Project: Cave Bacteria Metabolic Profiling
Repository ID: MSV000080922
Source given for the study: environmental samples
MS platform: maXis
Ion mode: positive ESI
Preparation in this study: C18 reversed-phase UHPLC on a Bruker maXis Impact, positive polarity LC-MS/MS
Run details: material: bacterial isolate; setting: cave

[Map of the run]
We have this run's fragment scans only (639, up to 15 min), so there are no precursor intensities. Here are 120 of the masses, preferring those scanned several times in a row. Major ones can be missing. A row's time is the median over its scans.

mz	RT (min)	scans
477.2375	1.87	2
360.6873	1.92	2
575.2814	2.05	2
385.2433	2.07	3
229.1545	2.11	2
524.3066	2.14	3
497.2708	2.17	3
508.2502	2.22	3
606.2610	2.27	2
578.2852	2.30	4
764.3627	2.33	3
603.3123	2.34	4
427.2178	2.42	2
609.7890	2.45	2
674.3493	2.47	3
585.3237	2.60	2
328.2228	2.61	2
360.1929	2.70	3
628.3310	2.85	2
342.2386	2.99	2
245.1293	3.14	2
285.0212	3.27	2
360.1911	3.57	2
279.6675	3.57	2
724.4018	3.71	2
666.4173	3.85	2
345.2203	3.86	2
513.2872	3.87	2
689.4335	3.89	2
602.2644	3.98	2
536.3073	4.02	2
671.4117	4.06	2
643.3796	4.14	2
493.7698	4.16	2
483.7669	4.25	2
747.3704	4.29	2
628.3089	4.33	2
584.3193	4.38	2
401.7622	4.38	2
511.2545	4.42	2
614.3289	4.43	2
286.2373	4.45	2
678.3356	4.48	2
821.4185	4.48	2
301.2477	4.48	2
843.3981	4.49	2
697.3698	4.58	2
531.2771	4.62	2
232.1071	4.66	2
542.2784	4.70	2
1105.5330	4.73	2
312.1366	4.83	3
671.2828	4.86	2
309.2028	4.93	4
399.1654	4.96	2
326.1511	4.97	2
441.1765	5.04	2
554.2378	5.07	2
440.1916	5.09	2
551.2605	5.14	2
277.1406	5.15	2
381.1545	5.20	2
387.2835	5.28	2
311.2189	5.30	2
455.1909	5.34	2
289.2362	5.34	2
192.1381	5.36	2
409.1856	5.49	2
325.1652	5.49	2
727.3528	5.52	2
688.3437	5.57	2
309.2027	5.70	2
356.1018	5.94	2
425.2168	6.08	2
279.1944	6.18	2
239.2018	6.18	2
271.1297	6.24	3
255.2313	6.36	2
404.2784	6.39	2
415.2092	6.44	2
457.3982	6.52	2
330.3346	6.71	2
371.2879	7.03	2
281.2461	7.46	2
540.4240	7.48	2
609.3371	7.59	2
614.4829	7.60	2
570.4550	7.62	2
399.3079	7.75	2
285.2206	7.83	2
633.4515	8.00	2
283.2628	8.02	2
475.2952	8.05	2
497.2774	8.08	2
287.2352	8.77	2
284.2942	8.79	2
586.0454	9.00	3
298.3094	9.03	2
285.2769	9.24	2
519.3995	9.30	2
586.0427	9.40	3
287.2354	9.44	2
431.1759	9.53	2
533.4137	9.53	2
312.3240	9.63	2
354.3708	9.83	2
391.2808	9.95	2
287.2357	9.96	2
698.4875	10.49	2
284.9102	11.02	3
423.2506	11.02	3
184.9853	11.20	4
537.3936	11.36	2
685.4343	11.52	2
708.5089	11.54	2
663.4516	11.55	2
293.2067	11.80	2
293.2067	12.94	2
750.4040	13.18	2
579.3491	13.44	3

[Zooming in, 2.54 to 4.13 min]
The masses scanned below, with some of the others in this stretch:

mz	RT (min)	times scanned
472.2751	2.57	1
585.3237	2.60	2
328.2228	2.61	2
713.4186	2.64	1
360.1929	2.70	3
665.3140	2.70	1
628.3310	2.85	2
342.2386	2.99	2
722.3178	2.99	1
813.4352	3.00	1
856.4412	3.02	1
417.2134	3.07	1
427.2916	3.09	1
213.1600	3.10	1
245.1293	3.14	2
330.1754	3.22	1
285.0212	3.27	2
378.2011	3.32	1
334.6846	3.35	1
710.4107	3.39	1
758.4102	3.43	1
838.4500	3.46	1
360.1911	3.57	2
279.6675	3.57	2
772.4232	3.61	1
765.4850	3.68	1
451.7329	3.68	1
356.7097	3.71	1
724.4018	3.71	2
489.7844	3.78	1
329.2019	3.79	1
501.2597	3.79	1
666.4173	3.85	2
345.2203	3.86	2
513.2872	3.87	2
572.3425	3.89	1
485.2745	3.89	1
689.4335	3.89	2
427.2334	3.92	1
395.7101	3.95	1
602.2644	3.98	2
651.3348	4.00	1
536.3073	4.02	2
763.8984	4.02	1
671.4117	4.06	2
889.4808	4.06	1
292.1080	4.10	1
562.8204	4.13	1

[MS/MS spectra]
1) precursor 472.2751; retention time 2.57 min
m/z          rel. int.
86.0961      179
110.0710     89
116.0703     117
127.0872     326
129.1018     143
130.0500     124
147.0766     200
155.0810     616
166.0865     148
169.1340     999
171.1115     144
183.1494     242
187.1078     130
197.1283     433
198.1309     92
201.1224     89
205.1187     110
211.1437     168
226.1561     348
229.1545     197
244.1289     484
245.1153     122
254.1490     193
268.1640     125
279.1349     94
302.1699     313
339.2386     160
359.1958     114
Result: Likely formula C21H37N5O7 ([M+H]+, ion C21H38N5O7+).
Peaks: m/z 86.0961 C5H12N+; m/z 110.0710 C5H8N3+; m/z 116.0703 C5H10NO2+; m/z 127.0872 C6H11N2O+; m/z 129.1018 C6H13N2O+; m/z 130.0500 C5H8NO3+; m/z 147.0766 C5H11N2O3+; m/z 155.0810 C7H11N2O2+; m/z 166.0865 C9H12NO2+; m/z 169.1340 C9H17N2O+; m/z 183.1494 C10H19N2O+; m/z 187.1078 C8H15N2O3+; m/z 197.1283 C10H17N2O2+; m/z 201.1224 C9H17N2O3+; m/z 205.1187 C8H17N2O4+; m/z 211.1437 C11H19N2O2+; m/z 226.1561 C11H20N3O2+; m/z 229.1545 C11H21N2O3+; m/z 244.1289 C10H18N3O4+

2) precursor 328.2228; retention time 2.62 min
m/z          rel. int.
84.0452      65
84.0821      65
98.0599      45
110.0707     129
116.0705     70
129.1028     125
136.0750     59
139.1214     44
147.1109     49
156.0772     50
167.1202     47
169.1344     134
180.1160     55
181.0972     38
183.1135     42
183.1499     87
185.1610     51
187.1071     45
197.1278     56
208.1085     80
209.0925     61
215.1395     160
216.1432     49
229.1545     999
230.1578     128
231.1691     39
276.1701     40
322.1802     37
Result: Tentatively CCC(C)C(NC(=O)C1CCCN1C(=O)C(N)C(C)C)C(=O)O or a related isomer (C16H29N3O4, [M+H]+).
Possible structures for C16H29N3O4 [M+H]+ (probability): CCC(C)C(NC(=O)C1CCCN1C(=O)C(N)C(C)C)C(=O)O 0.15; Diprotin B, CC(C)CC(NC(=O)C1CCCN1C(=O)C(N)C(C)C)C(=O)O 0.15; other 0.70
Peaks: m/z 84.0452 C4H6NO+; m/z 84.0821 C5H10N+; m/z 98.0599 C5H8NO+; m/z 110.0707 C5H8N3+; m/z 116.0705 C5H10NO2+; m/z 129.1028 C6H13N2O+ (loss of C10H17NO3); m/z 136.0750 C8H10NO+ (loss of C8H20N2O3); m/z 139.1214 C8H15N2+ (loss of C8H15NO4); m/z 156.0772 C6H10N3O2+ (loss of C10H20O2); m/z 169.1344 C9H17N2O+ (loss of C7H13NO3); m/z 183.1135 C9H15N2O2+ (loss of C7H15NO2); m/z 183.1499 C10H19N2O+ (loss of C6H11NO3); m/z 187.1071 C8H15N2O3+ (loss of C8H15NO); m/z 197.1278 C10H17N2O2+ (loss of C6H13NO2); m/z 215.1395 C10H19N2O3+ (loss of C6H11NO); m/z 229.1545 C11H21N2O3+ (loss of C5H9NO); m/z 276.1701 C15H22N3O2+

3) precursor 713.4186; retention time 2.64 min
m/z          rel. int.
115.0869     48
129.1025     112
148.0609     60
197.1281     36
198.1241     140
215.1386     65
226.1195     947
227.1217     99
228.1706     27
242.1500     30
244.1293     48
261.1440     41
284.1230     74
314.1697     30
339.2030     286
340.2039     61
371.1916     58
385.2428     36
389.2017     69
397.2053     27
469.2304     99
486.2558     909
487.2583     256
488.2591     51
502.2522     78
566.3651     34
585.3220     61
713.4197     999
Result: Composition C32H57N8O10+; not identified further.
Peaks: m/z 115.0869 C5H11N2O+; m/z 129.1025 C6H13N2O+; m/z 198.1241 C9H16N3O2+; m/z 226.1195 C10H16N3O3+; m/z 502.2522 C21H36N5O9+; m/z 713.4197 C32H57N8O10+ precursor

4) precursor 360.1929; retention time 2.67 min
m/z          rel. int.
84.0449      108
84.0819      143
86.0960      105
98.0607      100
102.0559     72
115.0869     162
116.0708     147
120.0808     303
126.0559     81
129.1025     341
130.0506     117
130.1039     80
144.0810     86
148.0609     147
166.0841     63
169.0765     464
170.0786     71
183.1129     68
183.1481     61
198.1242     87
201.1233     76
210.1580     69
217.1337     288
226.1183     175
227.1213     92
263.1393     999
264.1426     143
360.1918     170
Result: Tentatively Pro-Phe-Pro, O=C(NC(Cc1ccccc1)C(=O)N1CCCC1C(=O)O)C1CCCN1 or a related isomer (C19H25N3O4, [M+H]+).
Possible structures for C19H25N3O4 [M+H]+ (probability): Pro-Phe-Pro, O=C(NC(Cc1ccccc1)C(=O)N1CCCC1C(=O)O)C1CCCN1 0.37; Phe-Pro-Pro, NC(Cc1ccccc1)C(=O)N1CCCC1C(=O)N1CCCC1C(=O)O 0.07; Pro-Pro-Phe, O=C(O)C(Cc1ccccc1)NC(=O)C1CCCN1C(=O)C1CCCN1 0.03; other 0.53
Peaks: m/z 84.0449 C4H6NO+; m/z 84.0819 C5H10N+; m/z 86.0960 C5H12N+; m/z 98.0607 C5H8NO+; m/z 102.0559 C4H8NO2+; m/z 115.0869 C5H11N2O+; m/z 116.0708 C5H10NO2+; m/z 120.0808 C8H10N+; m/z 126.0559 C6H8NO2+; m/z 129.1025 C6H13N2O+; m/z 130.0506 C5H8NO3+; m/z 144.0810 C10H10N+; m/z 148.0609 C5H10NO4+; m/z 166.0841 C4H12N3O4+ (loss of C15H14); m/z 169.0765 C11H9N2+ (loss of C8H17NO4); m/z 183.1129 C9H15N2O2+ (loss of C10H11NO2); m/z 183.1481 C10H19N2O+ (loss of C9H7NO3); m/z 198.1242 C9H16N3O2+ (loss of C10H10O2); m/z 201.1233 C9H17N2O3+ (loss of C10H9NO); m/z 210.1580 C11H20N3O+ (loss of C8H6O3); m/z 217.1337 C13H17N2O+ (loss of C6H9NO3); m/z 226.1183 C10H16N3O3+ (loss of C9H10O); m/z 263.1393 C14H19N2O3+ (loss of C5H7NO); m/z 360.1918 C19H26N3O4+ precursor

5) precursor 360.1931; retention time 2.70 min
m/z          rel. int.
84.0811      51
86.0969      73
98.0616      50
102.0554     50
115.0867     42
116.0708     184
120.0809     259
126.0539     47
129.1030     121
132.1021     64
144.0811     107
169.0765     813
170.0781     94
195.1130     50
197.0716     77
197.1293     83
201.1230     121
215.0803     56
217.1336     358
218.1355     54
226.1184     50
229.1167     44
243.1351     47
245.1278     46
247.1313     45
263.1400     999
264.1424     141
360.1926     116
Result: Tentatively Pro-Phe-Pro, O=C(NC(Cc1ccccc1)C(=O)N1CCCC1C(=O)O)C1CCCN1 or a related isomer (C19H25N3O4, [M+H]+).
Possible structures for C19H25N3O4 [M+H]+ (probability): Pro-Phe-Pro, O=C(NC(Cc1ccccc1)C(=O)N1CCCC1C(=O)O)C1CCCN1 0.37; Phe-Pro-Pro, NC(Cc1ccccc1)C(=O)N1CCCC1C(=O)N1CCCC1C(=O)O 0.07; Pro-Pro-Phe, O=C(O)C(Cc1ccccc1)NC(=O)C1CCCN1C(=O)C1CCCN1 0.03; other 0.53
Peaks: m/z 84.0811 C5H10N+; m/z 86.0969 C5H12N+; m/z 98.0616 C5H8NO+; m/z 102.0554 C4H8NO2+; m/z 115.0867 C5H11N2O+; m/z 116.0708 C5H10NO2+; m/z 120.0809 C8H10N+; m/z 126.0539 C6H8NO2+; m/z 129.1030 C6H13N2O+; m/z 132.1021 C6H14NO2+; m/z 144.0811 C10H10N+; m/z 169.0765 C11H9N2+ (loss of C8H17NO4); m/z 195.1130 C10H15N2O2+ (loss of C9H11NO2); m/z 197.0716 C12H9N2O+ (loss of C7H17NO3); m/z 197.1293 C10H17N2O2+ (loss of C9H9NO2); m/z 201.1230 C9H17N2O3+ (loss of C10H9NO); m/z 215.0803 C12H11N2O2+ (loss of C7H15NO2); m/z 217.1336 C13H17N2O+ (loss of C6H9NO3); m/z 226.1184 C10H16N3O3+ (loss of C9H10O); m/z 229.1167 C10H17N2O4+ (loss of C9H9N); m/z 243.1351 C11H19N2O4+ (loss of C8H7N); m/z 245.1278 C14H17N2O2+ (loss of C5H9NO2); m/z 247.1313 C15H19O3+ (loss of C4H7N3O); m/z 263.1400 C14H19N2O3+ (loss of C5H7NO); m/z 360.1926 C19H26N3O4+ precursor

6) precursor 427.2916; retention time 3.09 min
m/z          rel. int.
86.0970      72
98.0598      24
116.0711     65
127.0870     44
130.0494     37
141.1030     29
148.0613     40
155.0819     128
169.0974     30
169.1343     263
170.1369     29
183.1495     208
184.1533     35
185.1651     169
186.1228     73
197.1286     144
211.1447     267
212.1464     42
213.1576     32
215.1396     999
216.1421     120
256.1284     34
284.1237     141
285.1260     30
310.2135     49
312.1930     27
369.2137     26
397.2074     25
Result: Likely formula C21H38N4O5 ([M+H]+, ion C21H39N4O5+). Class: Polypeptides.
Possible structures for C21H38N4O5 [M+H]+ (probability): CC(C)CC(NC(=O)C(N)C(C)C)C(=O)N1CCCC1C(=O)NC(C(=O)O)C(C)C 0.23; CCC(C)C(NC(=O)C(N)C(C)C)C(=O)N1CCCC1C(=O)NC(C(=O)O)C(C)C (in silico) 0.09; other 0.68
Peaks: m/z 86.0970 C5H12N+; m/z 116.0711 C5H10NO2+; m/z 127.0870 C6H11N2O+; m/z 148.0613 C5H10NO4+; m/z 155.0819 C7H11N2O2+; m/z 169.1343 C9H17N2O+; m/z 183.1495 C10H19N2O+; m/z 185.1651 C10H21N2O+; m/z 186.1228 C8H16N3O2+; m/z 197.1286 C10H17N2O2+; m/z 211.1447 C11H19N2O2+; m/z 215.1396 C10H19N2O3+; m/z 284.1237 C12H18N3O5+ (loss of C9H21N); m/z 310.2135 C16H28N3O3+ (loss of C5H11NO2)

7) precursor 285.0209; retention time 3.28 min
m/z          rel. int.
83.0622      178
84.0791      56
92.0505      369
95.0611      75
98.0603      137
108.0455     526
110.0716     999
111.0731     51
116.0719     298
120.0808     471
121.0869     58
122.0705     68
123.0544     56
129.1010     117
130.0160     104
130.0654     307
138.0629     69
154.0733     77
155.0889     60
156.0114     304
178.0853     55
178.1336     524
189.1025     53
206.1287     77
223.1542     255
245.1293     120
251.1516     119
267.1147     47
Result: Likely formula C10H9ClN4O2S ([M+H]+, ion C10H10ClN4O2S+). Class: Benzene and substituted derivatives.
Possible structures for C10H9ClN4O2S [M+H]+ (probability): Sulfachloropyridazine, Nc1ccc(S(=O)(=O)Nc2ccc(Cl)nn2)cc1 0.28; Sulfaclozine, Nc1ccc(S(=O)(=O)Nc2cncc(Cl)n2)cc1 0.10; other 0.62
Peaks: m/z 83.0622 C4H7N2+; m/z 92.0505 C6H6N+ (loss of C4H4ClN3O2S); m/z 95.0611 C5H7N2+ (loss of C5H3ClN2O2S); m/z 98.0603 C5H8NO+ (loss of C5H2ClN3OS); m/z 108.0455 C6H6NO+ (loss of C4H4ClN3OS); m/z 110.0716 C5H8N3+ (loss of C5H2ClNO2S); m/z 120.0808 C8H10N+ (loss of C2ClN3O2S); m/z 122.0705 C6H8N3+ (loss of C4H2ClNO2S); m/z 123.0544 C6H7N2O+ (loss of C4H3ClN2OS); m/z 130.0160 C4H5ClN3+ (loss of C6H5NO2S); m/z 130.0654 C9H8N+ (loss of CH2ClN3O2S); m/z 156.0114 C6H6NO2S+ (loss of C4H4ClN3)

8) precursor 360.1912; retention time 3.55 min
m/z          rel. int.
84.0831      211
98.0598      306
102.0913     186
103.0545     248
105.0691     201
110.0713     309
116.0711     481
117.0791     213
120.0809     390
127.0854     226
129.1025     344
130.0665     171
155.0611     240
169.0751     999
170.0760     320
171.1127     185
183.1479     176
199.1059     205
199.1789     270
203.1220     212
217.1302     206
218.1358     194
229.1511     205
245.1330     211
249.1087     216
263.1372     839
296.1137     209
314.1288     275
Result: Small ions: 116.0711 C5H10NO2+. Tentative formulas, best first: C19H26N3O4+ 0.30. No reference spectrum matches.

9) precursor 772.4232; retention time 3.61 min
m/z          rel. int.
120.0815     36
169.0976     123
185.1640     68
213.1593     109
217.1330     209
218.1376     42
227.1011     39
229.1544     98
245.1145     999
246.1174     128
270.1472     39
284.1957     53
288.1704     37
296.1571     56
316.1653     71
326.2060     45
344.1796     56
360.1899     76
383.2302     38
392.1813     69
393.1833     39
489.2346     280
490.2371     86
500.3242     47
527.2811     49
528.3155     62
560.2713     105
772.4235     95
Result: Likely formula C38H57N7O10 ([M+H]+, ion C38H58N7O10+).
Peaks: m/z 169.0976 C8H13N2O2+; m/z 185.1640 C10H21N2O+; m/z 213.1593 C11H21N2O2+; m/z 217.1330 C13H17N2O+; m/z 229.1544 C11H21N2O3+; m/z 296.1571 C9H22N5O6+; m/z 772.4235 C38H58N7O10+ precursor

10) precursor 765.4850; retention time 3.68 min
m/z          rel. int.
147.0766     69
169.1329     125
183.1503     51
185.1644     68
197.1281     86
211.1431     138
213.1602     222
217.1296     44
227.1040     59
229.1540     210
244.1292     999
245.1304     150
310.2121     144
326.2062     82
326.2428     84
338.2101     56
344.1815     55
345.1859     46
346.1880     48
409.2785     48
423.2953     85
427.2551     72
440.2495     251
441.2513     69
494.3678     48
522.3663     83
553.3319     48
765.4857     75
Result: Likely formula C37H64N8O9 ([M+H]+, ion C37H65N8O9+).
Peaks: m/z 147.0766 C5H11N2O3+; m/z 169.1329 C9H17N2O+; m/z 183.1503 C10H19N2O+; m/z 185.1644 C10H21N2O+; m/z 213.1602 C11H21N2O2+; m/z 217.1296 C8H17N4O3+; m/z 765.4857 C37H65N8O9+ precursor

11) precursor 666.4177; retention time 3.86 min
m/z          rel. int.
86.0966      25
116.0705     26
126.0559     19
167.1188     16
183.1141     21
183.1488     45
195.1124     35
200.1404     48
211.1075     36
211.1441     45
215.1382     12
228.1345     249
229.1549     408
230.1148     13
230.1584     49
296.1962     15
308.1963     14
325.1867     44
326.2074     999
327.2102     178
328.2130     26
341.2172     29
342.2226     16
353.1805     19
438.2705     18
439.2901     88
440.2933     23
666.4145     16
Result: Likely formula C32H55N7O8 ([M+H]+, ion C32H56N7O8+). Class: Polypeptides.
Peaks: m/z 183.1488 C10H19N2O+; m/z 200.1404 C9H18N3O2+; m/z 211.1441 C11H19N2O2+; m/z 228.1345 C10H18N3O3+; m/z 229.1549 C11H21N2O3+; m/z 666.4145 C32H56N7O8+ precursor

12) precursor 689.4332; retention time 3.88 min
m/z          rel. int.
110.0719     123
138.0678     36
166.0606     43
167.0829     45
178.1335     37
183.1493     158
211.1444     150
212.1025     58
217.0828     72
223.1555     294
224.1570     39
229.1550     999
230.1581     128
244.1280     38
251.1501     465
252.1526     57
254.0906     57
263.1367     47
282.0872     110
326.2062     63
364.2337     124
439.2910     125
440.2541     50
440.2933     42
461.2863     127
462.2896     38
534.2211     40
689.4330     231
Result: Tentatively CC(C)CC(NC(=O)C1CCCN1C(=O)C(CC(C)C)NC(=O)C1CCCN1C(=O)C(CC(C)C)NC(=O)C(N)Cc1cnc[nH]1)C(=O)O or a related isomer (C34H56N8O7, [M+H]+).
Possible structures for C34H56N8O7 [M+H]+ (probability): CC(C)CC(NC(=O)C1CCCN1C(=O)C(CC(C)C)NC(=O)C1CCCN1C(=O)C(CC(C)C)NC(=O)C(N)Cc1cnc[nH]1)C(=O)O 0.31; CC(C)CC(N)C(=O)NC(Cc1cnc[nH]1)C(=O)NC(CC(C)C)C(=O)N1CCCC1C(=O)NC(CC(C)C)C(=O)N1CCCC1C(=O)O 0.04; other 0.65
Peaks: m/z 110.0719 C5H8N3+; m/z 166.0606 C7H8N3O2+; m/z 167.0829 C8H11N2O2+; m/z 183.1493 C10H19N2O+; m/z 211.1444 C11H19N2O2+; m/z 212.1025 C9H14N3O3+; m/z 229.1550 C11H21N2O3+; m/z 282.0872 C15H12N3O3+; m/z 689.4330 C34H57N8O7+ precursor

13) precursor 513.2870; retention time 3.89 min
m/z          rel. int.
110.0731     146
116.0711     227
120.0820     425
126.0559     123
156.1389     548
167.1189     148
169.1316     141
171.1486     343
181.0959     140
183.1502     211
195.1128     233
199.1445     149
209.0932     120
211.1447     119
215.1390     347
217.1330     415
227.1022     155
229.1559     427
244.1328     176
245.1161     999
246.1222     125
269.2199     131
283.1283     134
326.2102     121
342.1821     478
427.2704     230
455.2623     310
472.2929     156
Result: Small ions: 116.0711 C5H10NO2+. Formula: undetermined. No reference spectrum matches.

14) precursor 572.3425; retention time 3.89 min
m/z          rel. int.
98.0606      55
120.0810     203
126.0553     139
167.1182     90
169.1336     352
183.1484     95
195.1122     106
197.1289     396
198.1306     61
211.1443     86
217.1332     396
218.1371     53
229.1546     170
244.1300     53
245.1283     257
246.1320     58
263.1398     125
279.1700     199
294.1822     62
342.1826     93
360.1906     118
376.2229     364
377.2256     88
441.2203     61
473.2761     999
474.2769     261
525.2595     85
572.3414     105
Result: Tentatively CC(C)CC(NC(=O)C(Cc1ccccc1)NC(=O)C1CCCN1C(=O)C1CCCN1C(=O)C(N)C(C)C)C(=O)O or a related isomer (C30H45N5O6, [M+H]+).
Peaks: m/z 98.0606 C5H8NO+; m/z 120.0810 C8H10N+; m/z 126.0553 C6H8NO2+; m/z 167.1182 C9H15N2O+; m/z 169.1336 C9H17N2O+; m/z 183.1484 C10H19N2O+; m/z 195.1122 C10H15N2O2+; m/z 197.1289 C10H17N2O2+; m/z 211.1443 C11H19N2O2+; m/z 217.1332 C13H17N2O+; m/z 229.1546 C11H21N2O3+; m/z 244.1300 C10H18N3O4+; m/z 245.1283 C14H17N2O2+; m/z 263.1398 C14H19N2O3+; m/z 279.1700 C15H23N2O3+; m/z 342.1826 C19H24N3O3+; m/z 473.2761 C25H37N4O5+ (loss of C5H9NO); m/z 572.3414 C30H46N5O6+ precursor

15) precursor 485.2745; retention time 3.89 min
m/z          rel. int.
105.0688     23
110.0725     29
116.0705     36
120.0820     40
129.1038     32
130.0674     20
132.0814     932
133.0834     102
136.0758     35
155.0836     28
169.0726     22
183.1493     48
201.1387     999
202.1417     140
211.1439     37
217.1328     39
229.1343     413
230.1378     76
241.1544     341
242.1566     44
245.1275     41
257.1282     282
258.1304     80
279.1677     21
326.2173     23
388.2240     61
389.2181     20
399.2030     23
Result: Likely formula C26H36N4O5 ([M+H]+, ion C26H37N4O5+). Class: Carboxylic acids and derivatives.
Peaks: m/z 132.0814 C9H10N+; m/z 183.1493 C10H19N2O+; m/z 201.1387 C13H17N2+; m/z 229.1343 C14H17N2O+; m/z 241.1544 C12H21N2O3+; m/z 257.1282 C15H17N2O2+; m/z 388.2240 C21H30N3O4+ (loss of C5H7NO)

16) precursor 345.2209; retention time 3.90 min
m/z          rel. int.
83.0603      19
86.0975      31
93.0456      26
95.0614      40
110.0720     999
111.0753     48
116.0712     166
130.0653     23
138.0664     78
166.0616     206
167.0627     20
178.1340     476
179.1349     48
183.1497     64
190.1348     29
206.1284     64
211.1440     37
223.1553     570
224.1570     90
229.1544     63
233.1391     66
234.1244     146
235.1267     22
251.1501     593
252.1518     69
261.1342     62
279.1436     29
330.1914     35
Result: Reads as magnesium adduct ion (MgC13H34N2O5Na+).

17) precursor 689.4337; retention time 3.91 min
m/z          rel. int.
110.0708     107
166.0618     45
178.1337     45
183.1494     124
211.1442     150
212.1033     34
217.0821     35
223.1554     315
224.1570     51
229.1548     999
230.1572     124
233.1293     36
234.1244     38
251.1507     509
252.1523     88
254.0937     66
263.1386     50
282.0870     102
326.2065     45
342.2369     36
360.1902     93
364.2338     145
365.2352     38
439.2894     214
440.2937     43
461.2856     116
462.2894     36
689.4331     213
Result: Tentatively CC(C)CC(NC(=O)C1CCCN1C(=O)C(CC(C)C)NC(=O)C1CCCN1C(=O)C(CC(C)C)NC(=O)C(N)Cc1cnc[nH]1)C(=O)O or a related isomer (C34H56N8O7, [M+H]+).
Possible structures for C34H56N8O7 [M+H]+ (probability): CC(C)CC(NC(=O)C1CCCN1C(=O)C(CC(C)C)NC(=O)C1CCCN1C(=O)C(CC(C)C)NC(=O)C(N)Cc1cnc[nH]1)C(=O)O 0.31; CC(C)CC(N)C(=O)NC(Cc1cnc[nH]1)C(=O)NC(CC(C)C)C(=O)N1CCCC1C(=O)NC(CC(C)C)C(=O)N1CCCC1C(=O)O 0.04; other 0.65
Peaks: m/z 110.0708 C5H8N3+; m/z 166.0618 C7H8N3O2+; m/z 178.1337 C10H16N3+; m/z 183.1494 C10H19N2O+; m/z 211.1442 C11H19N2O2+; m/z 282.0870 C15H12N3O3+; m/z 689.4331 C34H57N8O7+ precursor

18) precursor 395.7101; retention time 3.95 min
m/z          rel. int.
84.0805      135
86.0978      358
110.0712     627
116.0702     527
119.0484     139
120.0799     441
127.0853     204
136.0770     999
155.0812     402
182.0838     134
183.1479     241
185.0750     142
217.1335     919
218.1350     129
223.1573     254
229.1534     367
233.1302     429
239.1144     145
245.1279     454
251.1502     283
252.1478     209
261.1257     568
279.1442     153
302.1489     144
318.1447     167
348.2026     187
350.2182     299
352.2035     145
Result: Small ions: 116.0702 C5H10NO2+, 86.0978 C5H12N+, 84.0805 C5H10N+. Often a marker: 86.0978 (leucine or isoleucine immonium); isomers are possible. Formula: undetermined. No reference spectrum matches.

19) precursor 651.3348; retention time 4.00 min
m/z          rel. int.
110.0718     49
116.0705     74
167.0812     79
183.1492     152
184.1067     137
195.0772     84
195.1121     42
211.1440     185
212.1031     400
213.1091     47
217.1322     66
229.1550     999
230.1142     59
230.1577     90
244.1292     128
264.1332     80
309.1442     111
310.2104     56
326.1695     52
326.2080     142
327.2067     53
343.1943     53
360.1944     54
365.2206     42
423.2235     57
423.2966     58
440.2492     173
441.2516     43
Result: Likely formula C30H46N6O10 ([M+H]+, ion C30H47N6O10+). A better scan would help confirm this.
Peaks: m/z 110.0718 C5H8N3+; m/z 116.0705 C5H10NO2+; m/z 167.0812 C8H11N2O2+; m/z 183.1492 C10H19N2O+; m/z 195.0772 C9H11N2O3+; m/z 195.1121 C10H15N2O2+; m/z 211.1440 C11H19N2O2+; m/z 212.1031 C9H14N3O3+; m/z 229.1550 C11H21N2O3+; m/z 230.1142 C9H16N3O4+; m/z 244.1292 C10H18N3O4+

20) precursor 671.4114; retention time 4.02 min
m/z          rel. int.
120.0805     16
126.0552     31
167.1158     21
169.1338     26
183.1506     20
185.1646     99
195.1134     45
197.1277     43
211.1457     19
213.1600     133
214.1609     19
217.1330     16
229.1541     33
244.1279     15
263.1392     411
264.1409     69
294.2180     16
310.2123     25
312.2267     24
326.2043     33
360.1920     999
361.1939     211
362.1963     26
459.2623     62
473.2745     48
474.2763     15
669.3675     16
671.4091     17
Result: Likely formula C35H54N6O7 ([M+H]+, ion C35H55N6O7+).
Peaks: m/z 185.1646 C10H21N2O+; m/z 195.1134 C10H15N2O2+; m/z 197.1277 C10H17N2O2+; m/z 213.1600 C11H21N2O2+; m/z 263.1392 C14H19N2O3+; m/z 459.2623 C24H35N4O5+; m/z 671.4091 C35H55N6O7+ precursor

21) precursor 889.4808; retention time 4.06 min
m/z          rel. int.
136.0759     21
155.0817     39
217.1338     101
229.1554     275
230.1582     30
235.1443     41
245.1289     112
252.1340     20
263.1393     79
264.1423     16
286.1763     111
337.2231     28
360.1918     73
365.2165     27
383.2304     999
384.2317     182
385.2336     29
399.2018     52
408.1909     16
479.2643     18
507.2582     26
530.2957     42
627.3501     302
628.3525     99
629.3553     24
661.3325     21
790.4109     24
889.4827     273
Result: Tentatively CCC(C)C(NC(=O)C1CCCN1C(=O)CNC(=O)C1CCCN1C(=O)C(Cc1ccccc1)NC(=O)C1CCCN1C(=O)C(Cc1ccc(O)cc1)NC(=O)C(N)C(C)C)C(=O)O or a related isomer (C46H64N8O10, [M+H]+). Class: Carboxylic acids and derivatives.
Possible structures for C46H64N8O10 [M+H]+ (probability): CCC(C)C(NC(=O)C1CCCN1C(=O)CNC(=O)C1CCCN1C(=O)C(Cc1ccccc1)NC(=O)C1CCCN1C(=O)C(Cc1ccc(O)cc1)NC(=O)C(N)C(C)C)C(=O)O 0.38; other 0.62
Peaks: m/z 217.1338 C13H17N2O+; m/z 229.1554 C11H21N2O3+; m/z 889.4827 C46H65N8O10+ precursor

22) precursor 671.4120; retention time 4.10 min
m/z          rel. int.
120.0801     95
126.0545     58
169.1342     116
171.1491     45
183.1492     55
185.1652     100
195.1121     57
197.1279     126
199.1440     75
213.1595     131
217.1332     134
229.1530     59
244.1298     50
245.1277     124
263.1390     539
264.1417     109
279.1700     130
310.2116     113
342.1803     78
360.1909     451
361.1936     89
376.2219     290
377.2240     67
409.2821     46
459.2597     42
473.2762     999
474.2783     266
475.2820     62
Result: Tentatively CC(C)CC(NC(=O)C(Cc1ccccc1)NC(=O)C1CCCN1C(=O)C1CCCN1C(=O)C(NC(=O)C(N)C(C)C)C(C)C)C(=O)O or a related isomer (C35H54N6O7, [M+H]+).
Peaks: m/z 120.0801 C8H10N+; m/z 126.0545 C6H8NO2+; m/z 169.1342 C9H17N2O+; m/z 171.1491 C9H19N2O+; m/z 183.1492 C10H19N2O+; m/z 185.1652 C10H21N2O+; m/z 195.1121 C10H15N2O2+; m/z 197.1279 C10H17N2O2+; m/z 199.1440 C10H19N2O2+; m/z 213.1595 C11H21N2O2+; m/z 217.1332 C13H17N2O+; m/z 229.1530 C11H21N2O3+; m/z 244.1298 C10H18N3O4+; m/z 245.1277 C14H17N2O2+; m/z 263.1390 C14H19N2O3+; m/z 279.1700 C15H23N2O3+

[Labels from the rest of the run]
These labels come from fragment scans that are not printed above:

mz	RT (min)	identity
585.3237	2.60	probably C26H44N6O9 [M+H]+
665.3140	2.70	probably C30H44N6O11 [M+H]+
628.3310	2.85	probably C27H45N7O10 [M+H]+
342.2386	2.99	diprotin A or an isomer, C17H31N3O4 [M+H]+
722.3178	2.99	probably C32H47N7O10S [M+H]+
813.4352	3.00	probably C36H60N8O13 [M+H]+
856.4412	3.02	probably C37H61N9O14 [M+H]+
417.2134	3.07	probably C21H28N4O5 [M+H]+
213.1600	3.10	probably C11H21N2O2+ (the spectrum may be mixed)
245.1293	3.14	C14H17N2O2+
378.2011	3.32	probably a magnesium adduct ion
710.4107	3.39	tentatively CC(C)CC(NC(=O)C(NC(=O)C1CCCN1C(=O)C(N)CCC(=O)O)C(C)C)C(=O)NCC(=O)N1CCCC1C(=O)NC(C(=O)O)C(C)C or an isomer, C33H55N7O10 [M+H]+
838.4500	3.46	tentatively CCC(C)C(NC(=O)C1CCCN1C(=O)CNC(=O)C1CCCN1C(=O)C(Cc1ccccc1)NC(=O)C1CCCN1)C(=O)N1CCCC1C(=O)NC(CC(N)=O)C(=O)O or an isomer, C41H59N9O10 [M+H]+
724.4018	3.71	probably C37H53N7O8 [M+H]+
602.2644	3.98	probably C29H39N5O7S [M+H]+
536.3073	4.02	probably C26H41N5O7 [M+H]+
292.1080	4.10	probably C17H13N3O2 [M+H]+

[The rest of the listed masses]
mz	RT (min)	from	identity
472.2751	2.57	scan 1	probably C21H37N5O7 [M+H]+
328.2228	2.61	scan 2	tentatively CCC(C)C(NC(=O)C1CCCN1C(=O)C(N)C(C)C)C(=O)O or an isomer, C16H29N3O4 [M+H]+
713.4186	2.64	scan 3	C32H57N8O10+
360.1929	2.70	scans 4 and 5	tentatively Pro-Phe-Pro or an isomer, C19H25N3O4 [M+H]+
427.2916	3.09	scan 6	probably C21H38N4O5 [M+H]+
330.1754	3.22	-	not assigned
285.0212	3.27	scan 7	probably C10H9ClN4O2S [M+H]+
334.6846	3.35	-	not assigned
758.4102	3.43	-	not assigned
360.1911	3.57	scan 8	not assigned
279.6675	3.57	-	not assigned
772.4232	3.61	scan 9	probably C38H57N7O10 [M+H]+
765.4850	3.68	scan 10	probably C37H64N8O9 [M+H]+
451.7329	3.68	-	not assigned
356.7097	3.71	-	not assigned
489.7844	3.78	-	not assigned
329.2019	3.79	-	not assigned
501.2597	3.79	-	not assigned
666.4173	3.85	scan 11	probably C32H55N7O8 [M+H]+
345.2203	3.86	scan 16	probably a magnesium adduct ion
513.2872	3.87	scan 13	not assigned
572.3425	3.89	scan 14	tentatively CC(C)CC(NC(=O)C(Cc1ccccc1)NC(=O)C1CCCN1C(=O)C1CCCN1C(=O)C(N)C(C)C)C(=O)O or an isomer, C30H45N5O6 [M+H]+
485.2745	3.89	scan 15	probably C26H36N4O5 [M+H]+
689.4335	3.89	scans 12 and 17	tentatively CC(C)CC(NC(=O)C1CCCN1C(=O)C(CC(C)C)NC(=O)C1CCCN1C(=O)C(CC(C)C)NC(=O)C(N)Cc1cnc[nH]1)C(=O)O or an isomer, C34H56N8O7 [M+H]+
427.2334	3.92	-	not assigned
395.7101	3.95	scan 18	not assigned
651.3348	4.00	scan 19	probably C30H46N6O10 [M+H]+
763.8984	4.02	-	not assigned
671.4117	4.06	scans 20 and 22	tentatively CC(C)CC(NC(=O)C(Cc1ccccc1)NC(=O)C1CCCN1C(=O)C1CCCN1C(=O)C(NC(=O)C(N)C(C)C)C(C)C)C(=O)O or an isomer, C35H54N6O7 [M+H]+
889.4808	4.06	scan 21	tentatively CCC(C)C(NC(=O)C1CCCN1C(=O)CNC(=O)C1CCCN1C(=O)C(Cc1ccccc1)NC(=O)C1CCCN1C(=O)C(Cc1ccc(O)cc1)NC(=O)C(N)C(C)C)C(=O)O or an isomer, C46H64N8O10 [M+H]+
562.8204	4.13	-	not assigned